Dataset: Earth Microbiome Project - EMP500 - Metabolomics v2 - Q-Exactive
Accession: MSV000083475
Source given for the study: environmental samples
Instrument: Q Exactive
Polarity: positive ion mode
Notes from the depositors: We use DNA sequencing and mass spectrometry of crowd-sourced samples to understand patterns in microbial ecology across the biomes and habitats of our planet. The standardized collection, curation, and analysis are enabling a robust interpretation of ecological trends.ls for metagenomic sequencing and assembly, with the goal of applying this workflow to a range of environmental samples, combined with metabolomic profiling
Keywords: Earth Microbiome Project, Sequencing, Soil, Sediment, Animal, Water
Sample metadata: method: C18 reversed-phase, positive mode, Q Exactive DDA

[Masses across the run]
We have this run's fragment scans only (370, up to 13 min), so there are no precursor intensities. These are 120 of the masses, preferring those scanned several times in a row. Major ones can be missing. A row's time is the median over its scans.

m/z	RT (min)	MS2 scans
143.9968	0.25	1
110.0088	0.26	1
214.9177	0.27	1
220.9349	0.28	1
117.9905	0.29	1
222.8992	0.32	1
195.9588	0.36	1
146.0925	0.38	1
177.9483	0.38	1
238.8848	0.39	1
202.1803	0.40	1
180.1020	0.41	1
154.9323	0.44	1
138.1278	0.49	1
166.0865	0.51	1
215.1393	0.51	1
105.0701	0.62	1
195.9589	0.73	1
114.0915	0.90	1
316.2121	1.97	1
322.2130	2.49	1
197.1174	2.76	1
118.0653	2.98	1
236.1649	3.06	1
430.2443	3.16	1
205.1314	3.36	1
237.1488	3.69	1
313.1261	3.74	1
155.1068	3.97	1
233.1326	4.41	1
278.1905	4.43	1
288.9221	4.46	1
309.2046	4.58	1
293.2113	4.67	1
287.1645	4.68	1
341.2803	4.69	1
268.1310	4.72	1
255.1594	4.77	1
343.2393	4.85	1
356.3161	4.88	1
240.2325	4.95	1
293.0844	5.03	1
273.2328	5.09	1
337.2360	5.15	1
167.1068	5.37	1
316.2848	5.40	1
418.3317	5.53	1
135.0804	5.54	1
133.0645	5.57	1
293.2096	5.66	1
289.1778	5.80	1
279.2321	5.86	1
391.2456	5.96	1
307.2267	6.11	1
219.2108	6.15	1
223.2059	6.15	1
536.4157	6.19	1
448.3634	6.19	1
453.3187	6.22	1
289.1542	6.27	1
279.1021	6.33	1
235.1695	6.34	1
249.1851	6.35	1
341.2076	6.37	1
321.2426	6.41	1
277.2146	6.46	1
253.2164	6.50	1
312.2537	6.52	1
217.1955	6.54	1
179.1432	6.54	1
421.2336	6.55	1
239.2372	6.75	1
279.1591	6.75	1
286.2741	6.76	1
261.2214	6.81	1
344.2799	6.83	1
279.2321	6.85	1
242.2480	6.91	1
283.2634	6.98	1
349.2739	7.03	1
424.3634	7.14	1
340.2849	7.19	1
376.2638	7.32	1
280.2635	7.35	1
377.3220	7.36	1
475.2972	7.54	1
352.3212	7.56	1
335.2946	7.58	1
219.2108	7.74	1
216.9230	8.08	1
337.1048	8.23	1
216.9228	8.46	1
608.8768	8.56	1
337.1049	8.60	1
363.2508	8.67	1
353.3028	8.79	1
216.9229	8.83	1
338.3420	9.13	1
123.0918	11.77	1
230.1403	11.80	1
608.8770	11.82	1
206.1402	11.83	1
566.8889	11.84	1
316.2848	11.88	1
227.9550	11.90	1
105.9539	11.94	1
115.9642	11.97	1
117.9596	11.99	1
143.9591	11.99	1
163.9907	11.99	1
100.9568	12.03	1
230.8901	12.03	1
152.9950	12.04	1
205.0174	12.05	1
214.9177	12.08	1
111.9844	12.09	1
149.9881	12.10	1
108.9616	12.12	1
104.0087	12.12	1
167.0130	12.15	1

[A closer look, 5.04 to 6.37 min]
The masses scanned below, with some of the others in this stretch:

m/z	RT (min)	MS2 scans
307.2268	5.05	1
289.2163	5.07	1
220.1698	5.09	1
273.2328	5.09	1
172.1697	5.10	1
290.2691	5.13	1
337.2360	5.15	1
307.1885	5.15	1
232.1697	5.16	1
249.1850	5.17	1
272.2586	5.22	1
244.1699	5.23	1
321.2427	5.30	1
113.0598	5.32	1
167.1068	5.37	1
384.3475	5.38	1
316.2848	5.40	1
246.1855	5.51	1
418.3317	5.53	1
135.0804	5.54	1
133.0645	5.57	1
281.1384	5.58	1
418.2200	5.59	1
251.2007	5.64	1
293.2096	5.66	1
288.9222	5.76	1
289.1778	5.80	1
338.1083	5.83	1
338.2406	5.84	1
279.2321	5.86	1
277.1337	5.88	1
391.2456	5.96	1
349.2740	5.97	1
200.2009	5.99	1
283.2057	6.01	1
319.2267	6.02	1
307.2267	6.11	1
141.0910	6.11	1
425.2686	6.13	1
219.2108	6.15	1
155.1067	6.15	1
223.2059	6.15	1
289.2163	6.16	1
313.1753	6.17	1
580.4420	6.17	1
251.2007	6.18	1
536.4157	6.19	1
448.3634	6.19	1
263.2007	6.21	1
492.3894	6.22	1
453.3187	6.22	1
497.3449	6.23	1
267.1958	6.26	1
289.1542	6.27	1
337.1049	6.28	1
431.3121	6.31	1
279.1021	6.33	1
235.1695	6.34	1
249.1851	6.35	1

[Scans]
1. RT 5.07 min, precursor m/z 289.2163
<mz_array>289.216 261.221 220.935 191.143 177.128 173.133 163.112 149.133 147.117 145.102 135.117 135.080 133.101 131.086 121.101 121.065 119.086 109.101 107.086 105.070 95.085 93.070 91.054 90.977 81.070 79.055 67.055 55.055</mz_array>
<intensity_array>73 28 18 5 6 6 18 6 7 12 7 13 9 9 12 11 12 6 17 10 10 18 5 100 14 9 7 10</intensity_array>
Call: Composition C19H29O2+; not identified further.
Annotated peaks:
  m/z 289.216 precursor
  m/z 261.221 C18H29O+
  m/z 191.143 C13H19O+
  m/z 177.128 C12H17O+
  m/z 173.133 C13H17+
  m/z 163.112 C11H15O+
  m/z 149.133 C11H17+
  m/z 147.117 C11H15+
  m/z 145.102 C11H13+
  m/z 135.117 C10H15+
  m/z 135.080 C9H11O+
  m/z 133.101 C10H13+
  m/z 131.086 C10H11+
  m/z 121.101 C9H13+
  m/z 121.065 C8H9O+
  m/z 119.086 C9H11+
  m/z 109.101 C8H13+
  m/z 107.086 C8H11+
  m/z 105.070 C8H9+
  m/z 95.085 C7H11+
  m/z 93.070 C7H9+
  m/z 91.054 C7H7+
  m/z 81.070 C6H9+
  m/z 79.055 C6H7+
  m/z 67.055 C5H7+
  m/z 55.055 C4H7+

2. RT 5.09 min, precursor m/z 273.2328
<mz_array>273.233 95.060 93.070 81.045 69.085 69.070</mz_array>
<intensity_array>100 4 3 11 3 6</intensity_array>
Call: Likely formula C18H28N2 ([M+H]+, ion C18H29N2+).
Annotated peaks:
  m/z 273.233 precursor
  m/z 95.060 C5H7N2+
  m/z 93.070 C7H9+
  m/z 81.045 C4H5N2+
  m/z 69.070 C5H9+

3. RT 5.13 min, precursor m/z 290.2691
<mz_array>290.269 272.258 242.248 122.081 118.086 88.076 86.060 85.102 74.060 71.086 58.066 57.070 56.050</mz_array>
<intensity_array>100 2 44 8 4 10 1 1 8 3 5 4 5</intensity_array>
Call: [M+H]+ of C16H35NO3; a weak lead is N,N-bis(2-hydroxyethyl)dodecan-1-amine oxide, CCCCCCCCCCCC[N+]([O-])(CCO)CCO or something close to it. Likely class: Organonitrogen compounds.
Annotated peaks:
  m/z 290.269 precursor
  m/z 272.258 C16H34NO2+
  m/z 242.248 C15H32NO+
  m/z 122.081 C4H12NO3+
  m/z 118.086 C5H12NO2+
  m/z 88.076 C4H10NO+
  m/z 74.060 C3H8NO+
  m/z 71.086 C5H11+
  m/z 58.066 C3H8N+
  m/z 57.070 C4H9+
  m/z 56.050 C3H6N+
Possible structures for C16H35NO3 [M+H]+ (probability):
  N,N-bis(2-hydroxyethyl)dodecan-1-amine oxide, CCCCCCCCCCCC[N+]([O-])(CCO)CCO: 0.47
  not listed: 0.53

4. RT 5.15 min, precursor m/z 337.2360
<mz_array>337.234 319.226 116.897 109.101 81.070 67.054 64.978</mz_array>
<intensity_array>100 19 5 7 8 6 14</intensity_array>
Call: Ion formula probably C18H34NaO4+. This scan alone may not settle the call.

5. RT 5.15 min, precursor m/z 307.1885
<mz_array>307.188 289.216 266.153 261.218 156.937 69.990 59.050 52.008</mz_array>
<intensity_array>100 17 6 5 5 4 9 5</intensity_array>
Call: Ion formula probably C16H28NaO4+. This scan alone may not settle the call.

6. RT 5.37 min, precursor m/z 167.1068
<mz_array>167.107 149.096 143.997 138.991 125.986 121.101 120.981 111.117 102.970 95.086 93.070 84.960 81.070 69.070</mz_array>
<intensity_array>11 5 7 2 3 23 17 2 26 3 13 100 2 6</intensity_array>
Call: Composition C10H15O2+; not identified further. Some main peaks are unassigned, so the spectrum may be mixed.

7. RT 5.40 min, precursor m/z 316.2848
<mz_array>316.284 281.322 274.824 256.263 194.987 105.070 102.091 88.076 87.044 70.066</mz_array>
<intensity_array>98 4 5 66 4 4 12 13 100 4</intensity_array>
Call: [M+H]+ of C18H37NO3; a weak lead is 2-[dodecyl(2-hydroxyethyl)amino]ethyl acetate, CCCCCCCCCCCCN(CCO)CCOC(C)=O or something close to it.
Annotated peaks:
  m/z 316.284 precursor
  m/z 256.263 C16H34NO+
  m/z 102.091 C5H12NO+
  m/z 88.076 C4H10NO+
  m/z 87.044 C4H7O2+
Possible structures for C18H37NO3 [M+H]+ (probability):
  2-[dodecyl(2-hydroxyethyl)amino]ethyl acetate, CCCCCCCCCCCCN(CCO)CCOC(C)=O: 0.35
  not listed: 0.65

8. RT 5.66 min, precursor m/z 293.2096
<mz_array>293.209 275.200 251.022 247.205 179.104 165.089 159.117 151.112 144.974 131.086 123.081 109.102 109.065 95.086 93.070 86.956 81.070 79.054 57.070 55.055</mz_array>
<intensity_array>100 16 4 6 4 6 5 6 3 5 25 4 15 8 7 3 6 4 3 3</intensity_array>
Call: Losses from the precursor: H2O to 275.200, CH2O2 to 247.205. Fragments with one fitting formula: 159.117 C12H15+, 151.112 C10H15O+, 131.086 C10H11+, 123.081 C8H11O+, 109.065 C7H9O+, 95.086 C7H11+, 93.070 C7H9+, 81.070 C6H9+, 79.054 C6H7+, 57.070 C4H9+, 55.055 C4H7+.

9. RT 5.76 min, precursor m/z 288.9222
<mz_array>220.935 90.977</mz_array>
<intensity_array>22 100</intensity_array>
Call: Likely inorganic or metal-containing ion. This scan alone may not settle the call.

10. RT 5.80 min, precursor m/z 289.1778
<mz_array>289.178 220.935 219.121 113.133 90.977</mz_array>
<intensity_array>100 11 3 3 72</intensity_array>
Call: Composition C16H26NaO3+; not identified further. This ion alone may not settle the call.

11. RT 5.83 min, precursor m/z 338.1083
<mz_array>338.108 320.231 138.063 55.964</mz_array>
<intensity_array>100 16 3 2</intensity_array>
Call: Ion formula probably C18H18NaO5+. What was isolated is the M+1 isotope of that ion.

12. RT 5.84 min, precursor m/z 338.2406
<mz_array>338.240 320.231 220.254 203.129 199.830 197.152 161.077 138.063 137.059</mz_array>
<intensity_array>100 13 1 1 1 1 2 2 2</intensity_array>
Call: Ion formula probably C20H33O4+. What was isolated is the M+1 isotope of that ion.

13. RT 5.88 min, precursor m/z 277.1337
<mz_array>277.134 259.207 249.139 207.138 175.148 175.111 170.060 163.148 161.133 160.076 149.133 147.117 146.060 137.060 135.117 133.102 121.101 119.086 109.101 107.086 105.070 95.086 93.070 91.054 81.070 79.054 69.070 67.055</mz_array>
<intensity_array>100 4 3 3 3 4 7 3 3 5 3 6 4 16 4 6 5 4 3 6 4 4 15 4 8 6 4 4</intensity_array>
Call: Composition C18H17N2O+; not identified further. This scan alone may not settle the call.
Annotated peaks:
  m/z 277.134 precursor
  m/z 249.139 C17H17N2+
  m/z 170.060 C11H8NO+
  m/z 160.076 C10H10NO+
  m/z 146.060 C9H8NO+
  m/z 133.102 C10H13+
  m/z 119.086 C9H11+
  m/z 107.086 C8H11+
  m/z 105.070 C8H9+
  m/z 95.086 C7H11+
  m/z 93.070 C7H9+
  m/z 91.054 C7H7+
  m/z 81.070 C6H9+
  m/z 79.054 C6H7+
  m/z 69.070 C5H9+
  m/z 67.055 C5H7+

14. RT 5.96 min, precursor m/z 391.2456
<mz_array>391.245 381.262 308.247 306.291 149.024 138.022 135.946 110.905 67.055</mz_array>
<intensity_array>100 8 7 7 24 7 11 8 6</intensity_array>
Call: Composition C21H36NaO5+; not identified further. This scan alone may not settle the call.

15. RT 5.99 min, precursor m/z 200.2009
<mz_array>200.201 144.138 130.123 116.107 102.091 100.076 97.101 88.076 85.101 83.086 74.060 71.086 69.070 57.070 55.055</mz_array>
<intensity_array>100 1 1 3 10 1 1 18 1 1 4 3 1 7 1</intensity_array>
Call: [M+H]+ of C12H25NO; probably Dodecanamide, CCCCCCCCCCCC(N)=O or a near isomer. Likely class: Fatty Acyls.
Annotated peaks:
  m/z 200.201 precursor
  m/z 130.123 C7H16NO+
  m/z 116.107 C6H14NO+
  m/z 102.091 C5H12NO+
  m/z 100.076 C5H10NO+
  m/z 88.076 C4H10NO+
  m/z 83.086 C6H11+
  m/z 74.060 C3H8NO+
  m/z 71.086 C5H11+
  m/z 69.070 C5H9+
  m/z 57.070 C4H9+

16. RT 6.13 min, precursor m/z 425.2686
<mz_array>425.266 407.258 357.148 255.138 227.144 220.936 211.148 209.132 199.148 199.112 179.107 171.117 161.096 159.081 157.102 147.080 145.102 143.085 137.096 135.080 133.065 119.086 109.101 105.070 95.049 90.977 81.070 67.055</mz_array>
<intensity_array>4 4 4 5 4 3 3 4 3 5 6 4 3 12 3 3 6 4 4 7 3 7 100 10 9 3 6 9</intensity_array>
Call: [M+H]+ of C27H36O4; a weak lead is Apo-10a(2)-fucoxanthinal, CC(C=CC=O)=CC=CC=C(C)C=CC=C(C)C(=O)CC12OC1(C)CC(O)CC2(C)C or something close to it. Likely class: Prenol lipids.
Annotated peaks:
  m/z 425.266 precursor
  m/z 255.138 C17H19O2+
  m/z 227.144 C16H19O+
  m/z 199.112 C14H15O+
  m/z 179.107 C11H15O2+
  m/z 171.117 C13H15+
  m/z 159.081 C11H11O+
  m/z 145.102 C11H13+
  m/z 137.096 C9H13O+
  m/z 135.080 C9H11O+
  m/z 119.086 C9H11+
  m/z 109.101 C8H13+
  m/z 105.070 C8H9+
  m/z 95.049 C6H7O+
  m/z 81.070 C6H9+
  m/z 67.055 C5H7+
Possible structures for C27H36O4 [M+H]+ (probability):
  Apo-10a(2)-fucoxanthinal, CC(C=CC=O)=CC=CC=C(C)C=CC=C(C)C(=O)CC12OC1(C)CC(O)CC2(C)C: 0.40
  CC(C=CC=O)=CC=CC=C(C)C=CC=C(C)C(=O)CC(=O)C1(C)CC(O)CC1(C)C (in silico): 0.05
  not listed: 0.55

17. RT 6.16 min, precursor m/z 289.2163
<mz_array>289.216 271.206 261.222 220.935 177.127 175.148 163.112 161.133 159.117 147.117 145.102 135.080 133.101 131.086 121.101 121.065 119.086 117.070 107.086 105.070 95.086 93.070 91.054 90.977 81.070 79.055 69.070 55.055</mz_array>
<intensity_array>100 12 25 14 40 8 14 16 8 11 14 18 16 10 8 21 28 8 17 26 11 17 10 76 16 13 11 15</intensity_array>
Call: Composition C19H29O2+; not identified further.
Annotated peaks:
  m/z 289.216 precursor
  m/z 271.206 C19H27O+
  m/z 261.222 C18H29O+
  m/z 177.127 C12H17O+
  m/z 175.148 C13H19+
  m/z 163.112 C11H15O+
  m/z 161.133 C12H17+
  m/z 159.117 C12H15+
  m/z 147.117 C11H15+
  m/z 145.102 C11H13+
  m/z 135.080 C9H11O+
  m/z 133.101 C10H13+
  m/z 131.086 C10H11+
  m/z 121.101 C9H13+
  m/z 121.065 C8H9O+
  m/z 119.086 C9H11+
  m/z 117.070 C9H9+
  m/z 107.086 C8H11+
  m/z 105.070 C8H9+
  m/z 95.086 C7H11+
  m/z 93.070 C7H9+
  m/z 91.054 C7H7+
  m/z 81.070 C6H9+
  m/z 79.055 C6H7+
  m/z 69.070 C5H9+
  m/z 55.055 C4H7+

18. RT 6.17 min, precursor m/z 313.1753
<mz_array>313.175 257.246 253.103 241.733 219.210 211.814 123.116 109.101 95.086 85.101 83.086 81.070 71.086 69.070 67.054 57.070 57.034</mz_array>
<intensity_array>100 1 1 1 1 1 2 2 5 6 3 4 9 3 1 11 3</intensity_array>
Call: Fragments with one fitting formula: 109.101 C8H13+, 95.086 C7H11+, 85.101 C6H13+, 83.086 C6H11+, 81.070 C6H9+, 71.086 C5H11+, 69.070 C5H9+, 67.054 C5H7+.

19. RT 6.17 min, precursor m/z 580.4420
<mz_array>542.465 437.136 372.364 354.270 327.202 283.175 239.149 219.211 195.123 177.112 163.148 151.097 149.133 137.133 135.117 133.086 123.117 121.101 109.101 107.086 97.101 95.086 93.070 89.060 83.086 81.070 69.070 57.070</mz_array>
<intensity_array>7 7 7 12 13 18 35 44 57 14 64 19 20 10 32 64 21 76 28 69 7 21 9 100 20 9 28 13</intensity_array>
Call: Likely formula C30H58O9 ([M+NH4]+, ion C30H62NO9+).
Annotated peaks:
  m/z 327.202 C14H31O8+
  m/z 283.175 C12H27O7+
  m/z 239.149 C10H23O6+
  m/z 219.211 C16H27+
  m/z 195.123 C8H19O5+
  m/z 177.112 C8H17O4+
  m/z 163.148 C12H19+
  m/z 151.097 C6H15O4+
  m/z 149.133 C11H17+
  m/z 137.133 C10H17+
  m/z 135.117 C10H15+
  m/z 133.086 C6H13O3+
  m/z 123.117 C9H15+
  m/z 121.101 C9H13+
  m/z 109.101 C8H13+
  m/z 107.086 C8H11+
  m/z 97.101 C7H13+
  m/z 95.086 C7H11+
  m/z 93.070 C7H9+
  m/z 89.060 C4H9O2+
  m/z 83.086 C6H11+
  m/z 81.070 C6H9+
  m/z 69.070 C5H9+
  m/z 57.070 C4H9+

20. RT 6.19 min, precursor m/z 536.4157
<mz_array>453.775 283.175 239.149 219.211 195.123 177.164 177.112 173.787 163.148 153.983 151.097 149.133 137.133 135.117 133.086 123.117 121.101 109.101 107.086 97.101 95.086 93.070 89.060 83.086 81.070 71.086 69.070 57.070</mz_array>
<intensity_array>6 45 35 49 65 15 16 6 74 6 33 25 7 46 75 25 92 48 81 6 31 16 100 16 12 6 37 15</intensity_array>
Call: Likely formula C28H54O8 ([M+NH4]+, ion C28H58NO8+).
Annotated peaks:
  m/z 283.175 C12H27O7+
  m/z 239.149 C10H23O6+
  m/z 219.211 C16H27+
  m/z 195.123 C8H19O5+
  m/z 177.164 C13H21+
  m/z 163.148 C12H19+
  m/z 151.097 C6H15O4+
  m/z 149.133 C11H17+
  m/z 137.133 C10H17+
  m/z 135.117 C10H15+
  m/z 123.117 C9H15+
  m/z 121.101 C9H13+
  m/z 109.101 C8H13+
  m/z 107.086 C8H11+
  m/z 97.101 C7H13+
  m/z 95.086 C7H11+
  m/z 93.070 C7H9+
  m/z 83.086 C6H11+
  m/z 81.070 C6H9+
  m/z 71.086 C5H11+
  m/z 69.070 C5H9+
  m/z 57.070 C4H9+

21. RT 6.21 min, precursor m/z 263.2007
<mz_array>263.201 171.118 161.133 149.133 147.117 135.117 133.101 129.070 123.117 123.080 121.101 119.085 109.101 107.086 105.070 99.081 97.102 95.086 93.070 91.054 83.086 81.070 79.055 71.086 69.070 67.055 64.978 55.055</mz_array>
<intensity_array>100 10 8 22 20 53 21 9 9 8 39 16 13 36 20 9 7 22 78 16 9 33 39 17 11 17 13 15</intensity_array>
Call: A weak lead: FA 17:3;O, C17H28O3, [M+H-H2O]+.
Annotated peaks:
  m/z 263.201 precursor
  m/z 161.133 C12H17+
  m/z 149.133 C11H17+
  m/z 147.117 C11H15+
  m/z 135.117 C10H15+
  m/z 133.101 C10H13+
  m/z 129.070 C10H9+
  m/z 123.117 C9H15+
  m/z 123.080 C8H11O+
  m/z 121.101 C9H13+
  m/z 119.085 C9H11+
  m/z 109.101 C8H13+
  m/z 107.086 C8H11+
  m/z 105.070 C8H9+
  m/z 99.081 C6H11O+
  m/z 97.102 C7H13+
  m/z 95.086 C7H11+
  m/z 93.070 C7H9+
  m/z 91.054 C7H7+
  m/z 83.086 C6H11+
  m/z 81.070 C6H9+
  m/z 79.055 C6H7+
  m/z 71.086 C5H11+
  m/z 69.070 C5H9+
  m/z 67.055 C5H7+
  m/z 55.055 C4H7+

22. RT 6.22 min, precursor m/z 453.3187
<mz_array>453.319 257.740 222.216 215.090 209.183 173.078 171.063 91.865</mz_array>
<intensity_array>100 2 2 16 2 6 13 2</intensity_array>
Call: Ion formula probably C24H46NaO6+.
Annotated peaks:
  m/z 453.319 precursor
  m/z 215.090 C8H16NaO5+
  m/z 173.078 C6H14NaO4+
  m/z 171.063 C6H12NaO4+

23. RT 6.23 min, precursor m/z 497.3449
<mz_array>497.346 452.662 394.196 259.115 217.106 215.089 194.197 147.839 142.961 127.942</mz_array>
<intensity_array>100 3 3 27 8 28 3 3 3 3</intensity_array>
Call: Ion formula probably C26H50NaO7+.
Annotated peaks:
  m/z 497.346 precursor
  m/z 259.115 C10H20NaO6+
  m/z 217.106 C8H18NaO5+
  m/z 215.089 C8H16NaO5+

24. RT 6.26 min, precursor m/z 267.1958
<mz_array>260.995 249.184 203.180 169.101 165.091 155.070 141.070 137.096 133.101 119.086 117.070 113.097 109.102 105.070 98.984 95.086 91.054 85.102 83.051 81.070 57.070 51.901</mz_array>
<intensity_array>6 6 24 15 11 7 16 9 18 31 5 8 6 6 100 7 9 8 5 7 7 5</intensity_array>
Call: Composition C16H27O3+; not identified further.
Annotated peaks:
  m/z 203.180 C15H23+
  m/z 169.101 C13H13+
  m/z 165.091 C10H13O2+
  m/z 155.070 C8H11O3+
  m/z 141.070 C11H9+
  m/z 137.096 C9H13O+
  m/z 133.101 C10H13+
  m/z 119.086 C9H11+
  m/z 117.070 C9H9+
  m/z 113.097 C7H13O+
  m/z 109.102 C8H13+
  m/z 105.070 C8H9+
  m/z 95.086 C7H11+
  m/z 91.054 C7H7+
  m/z 85.102 C6H13+
  m/z 81.070 C6H9+
  m/z 57.070 C4H9+

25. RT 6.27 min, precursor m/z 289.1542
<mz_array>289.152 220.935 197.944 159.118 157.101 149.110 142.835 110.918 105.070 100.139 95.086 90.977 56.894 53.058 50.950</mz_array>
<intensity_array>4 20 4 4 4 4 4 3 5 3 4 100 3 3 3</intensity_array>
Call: Ion formula probably C12H27NaO4P+. Some main peaks are unassigned, so the spectrum may be mixed.

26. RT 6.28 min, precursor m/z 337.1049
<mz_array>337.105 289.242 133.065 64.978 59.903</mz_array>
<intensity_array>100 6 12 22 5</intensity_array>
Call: Ion formula probably C18H18NaO5+. This scan alone may not settle the call.

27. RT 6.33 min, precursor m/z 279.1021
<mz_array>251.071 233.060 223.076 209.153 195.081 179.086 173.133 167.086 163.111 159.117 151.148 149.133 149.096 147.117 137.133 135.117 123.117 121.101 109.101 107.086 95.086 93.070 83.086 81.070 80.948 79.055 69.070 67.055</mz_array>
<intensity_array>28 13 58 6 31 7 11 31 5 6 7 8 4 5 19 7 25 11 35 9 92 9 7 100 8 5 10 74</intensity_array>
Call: Ion formula probably C18H15O3+.
Annotated peaks:
  m/z 251.071 C16H11O3+
  m/z 233.060 C16H9O2+
  m/z 223.076 C15H11O2+
  m/z 195.081 C14H11O+
  m/z 179.086 C14H11+
  m/z 167.086 C13H11+
  m/z 93.070 C7H9+
  m/z 81.070 C6H9+
  m/z 79.055 C6H7+
  m/z 67.055 C5H7+

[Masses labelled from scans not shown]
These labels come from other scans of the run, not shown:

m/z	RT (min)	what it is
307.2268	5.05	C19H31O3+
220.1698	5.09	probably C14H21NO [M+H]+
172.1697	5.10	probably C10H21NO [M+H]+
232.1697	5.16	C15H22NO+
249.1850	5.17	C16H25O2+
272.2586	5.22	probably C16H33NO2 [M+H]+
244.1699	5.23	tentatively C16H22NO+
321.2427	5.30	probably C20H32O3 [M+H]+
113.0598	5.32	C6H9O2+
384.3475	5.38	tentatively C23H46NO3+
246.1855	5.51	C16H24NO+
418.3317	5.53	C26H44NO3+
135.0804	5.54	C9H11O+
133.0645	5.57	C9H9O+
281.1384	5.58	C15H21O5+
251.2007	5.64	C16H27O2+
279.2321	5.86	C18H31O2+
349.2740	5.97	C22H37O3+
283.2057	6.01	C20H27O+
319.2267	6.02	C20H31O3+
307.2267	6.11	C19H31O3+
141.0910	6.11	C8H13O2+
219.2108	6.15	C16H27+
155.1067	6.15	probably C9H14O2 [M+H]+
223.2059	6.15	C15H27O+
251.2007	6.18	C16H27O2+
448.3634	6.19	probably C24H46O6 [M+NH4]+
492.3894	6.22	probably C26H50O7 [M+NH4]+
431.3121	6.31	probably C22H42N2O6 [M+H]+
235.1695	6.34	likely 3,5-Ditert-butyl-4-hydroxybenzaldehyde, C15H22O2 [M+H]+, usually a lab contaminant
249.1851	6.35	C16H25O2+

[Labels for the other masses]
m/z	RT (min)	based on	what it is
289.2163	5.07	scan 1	C19H29O2+
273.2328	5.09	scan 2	probably C18H28N2 [M+H]+
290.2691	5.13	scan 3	tentatively N,N-bis(2-hydroxyethyl)dodecan-1-amine oxide or an isomer, C16H35NO3 [M+H]+, usually a lab contaminant
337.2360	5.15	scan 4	tentatively C18H34NaO4+
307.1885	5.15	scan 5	tentatively C16H28NaO4+
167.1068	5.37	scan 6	probably C10H15O2+ (the spectrum may be mixed)
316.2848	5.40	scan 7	tentatively 2-[dodecyl(2-hydroxyethyl)amino]ethyl acetate or an isomer, C18H37NO3 [M+H]+, usually a lab contaminant
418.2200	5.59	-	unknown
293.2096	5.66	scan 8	unknown
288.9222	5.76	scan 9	probably an inorganic or metal-containing ion
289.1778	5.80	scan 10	probably C16H26NaO3+
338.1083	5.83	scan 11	perhaps an isotope peak of C18H18NaO5+
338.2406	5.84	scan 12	perhaps an isotope peak of C20H33O4+
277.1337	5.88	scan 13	probably C18H17N2O+
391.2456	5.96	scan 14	probably C21H36NaO5+
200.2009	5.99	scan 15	likely Dodecanamide or an isomer, C12H25NO [M+H]+, usually a lab contaminant
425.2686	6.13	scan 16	tentatively Apo-10a(2)-fucoxanthinal or an isomer, C27H36O4 [M+H]+
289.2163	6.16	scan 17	C19H29O2+
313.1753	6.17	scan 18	unknown
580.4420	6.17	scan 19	probably C30H58O9 [M+NH4]+
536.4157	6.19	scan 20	probably C28H54O8 [M+NH4]+
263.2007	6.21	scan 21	tentatively FA 17:3;O, C17H28O3 [M+H-H2O]+
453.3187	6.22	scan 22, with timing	probably [M+Na]+ of the molecule that gives 448.3634 (C24H46O6)
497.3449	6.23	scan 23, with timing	probably [M+Na]+ of the molecule that gives 492.3894 (C26H50O7)
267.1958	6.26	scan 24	C16H27O3+
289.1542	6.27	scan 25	tentatively C12H27NaO4P+ (the spectrum may be mixed)
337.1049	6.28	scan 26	tentatively C18H18NaO5+
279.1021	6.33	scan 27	tentatively C18H15O3+

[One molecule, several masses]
- At 6.19 min, 2 masses probably come from one molecule, C24H46O6: 448.3634 [M+NH4]+ and 453.3187 [M+Na]+.
- At 6.22 min, 2 masses probably come from one molecule, C26H50O7: 492.3894 [M+NH4]+ and 497.3449 [M+Na]+.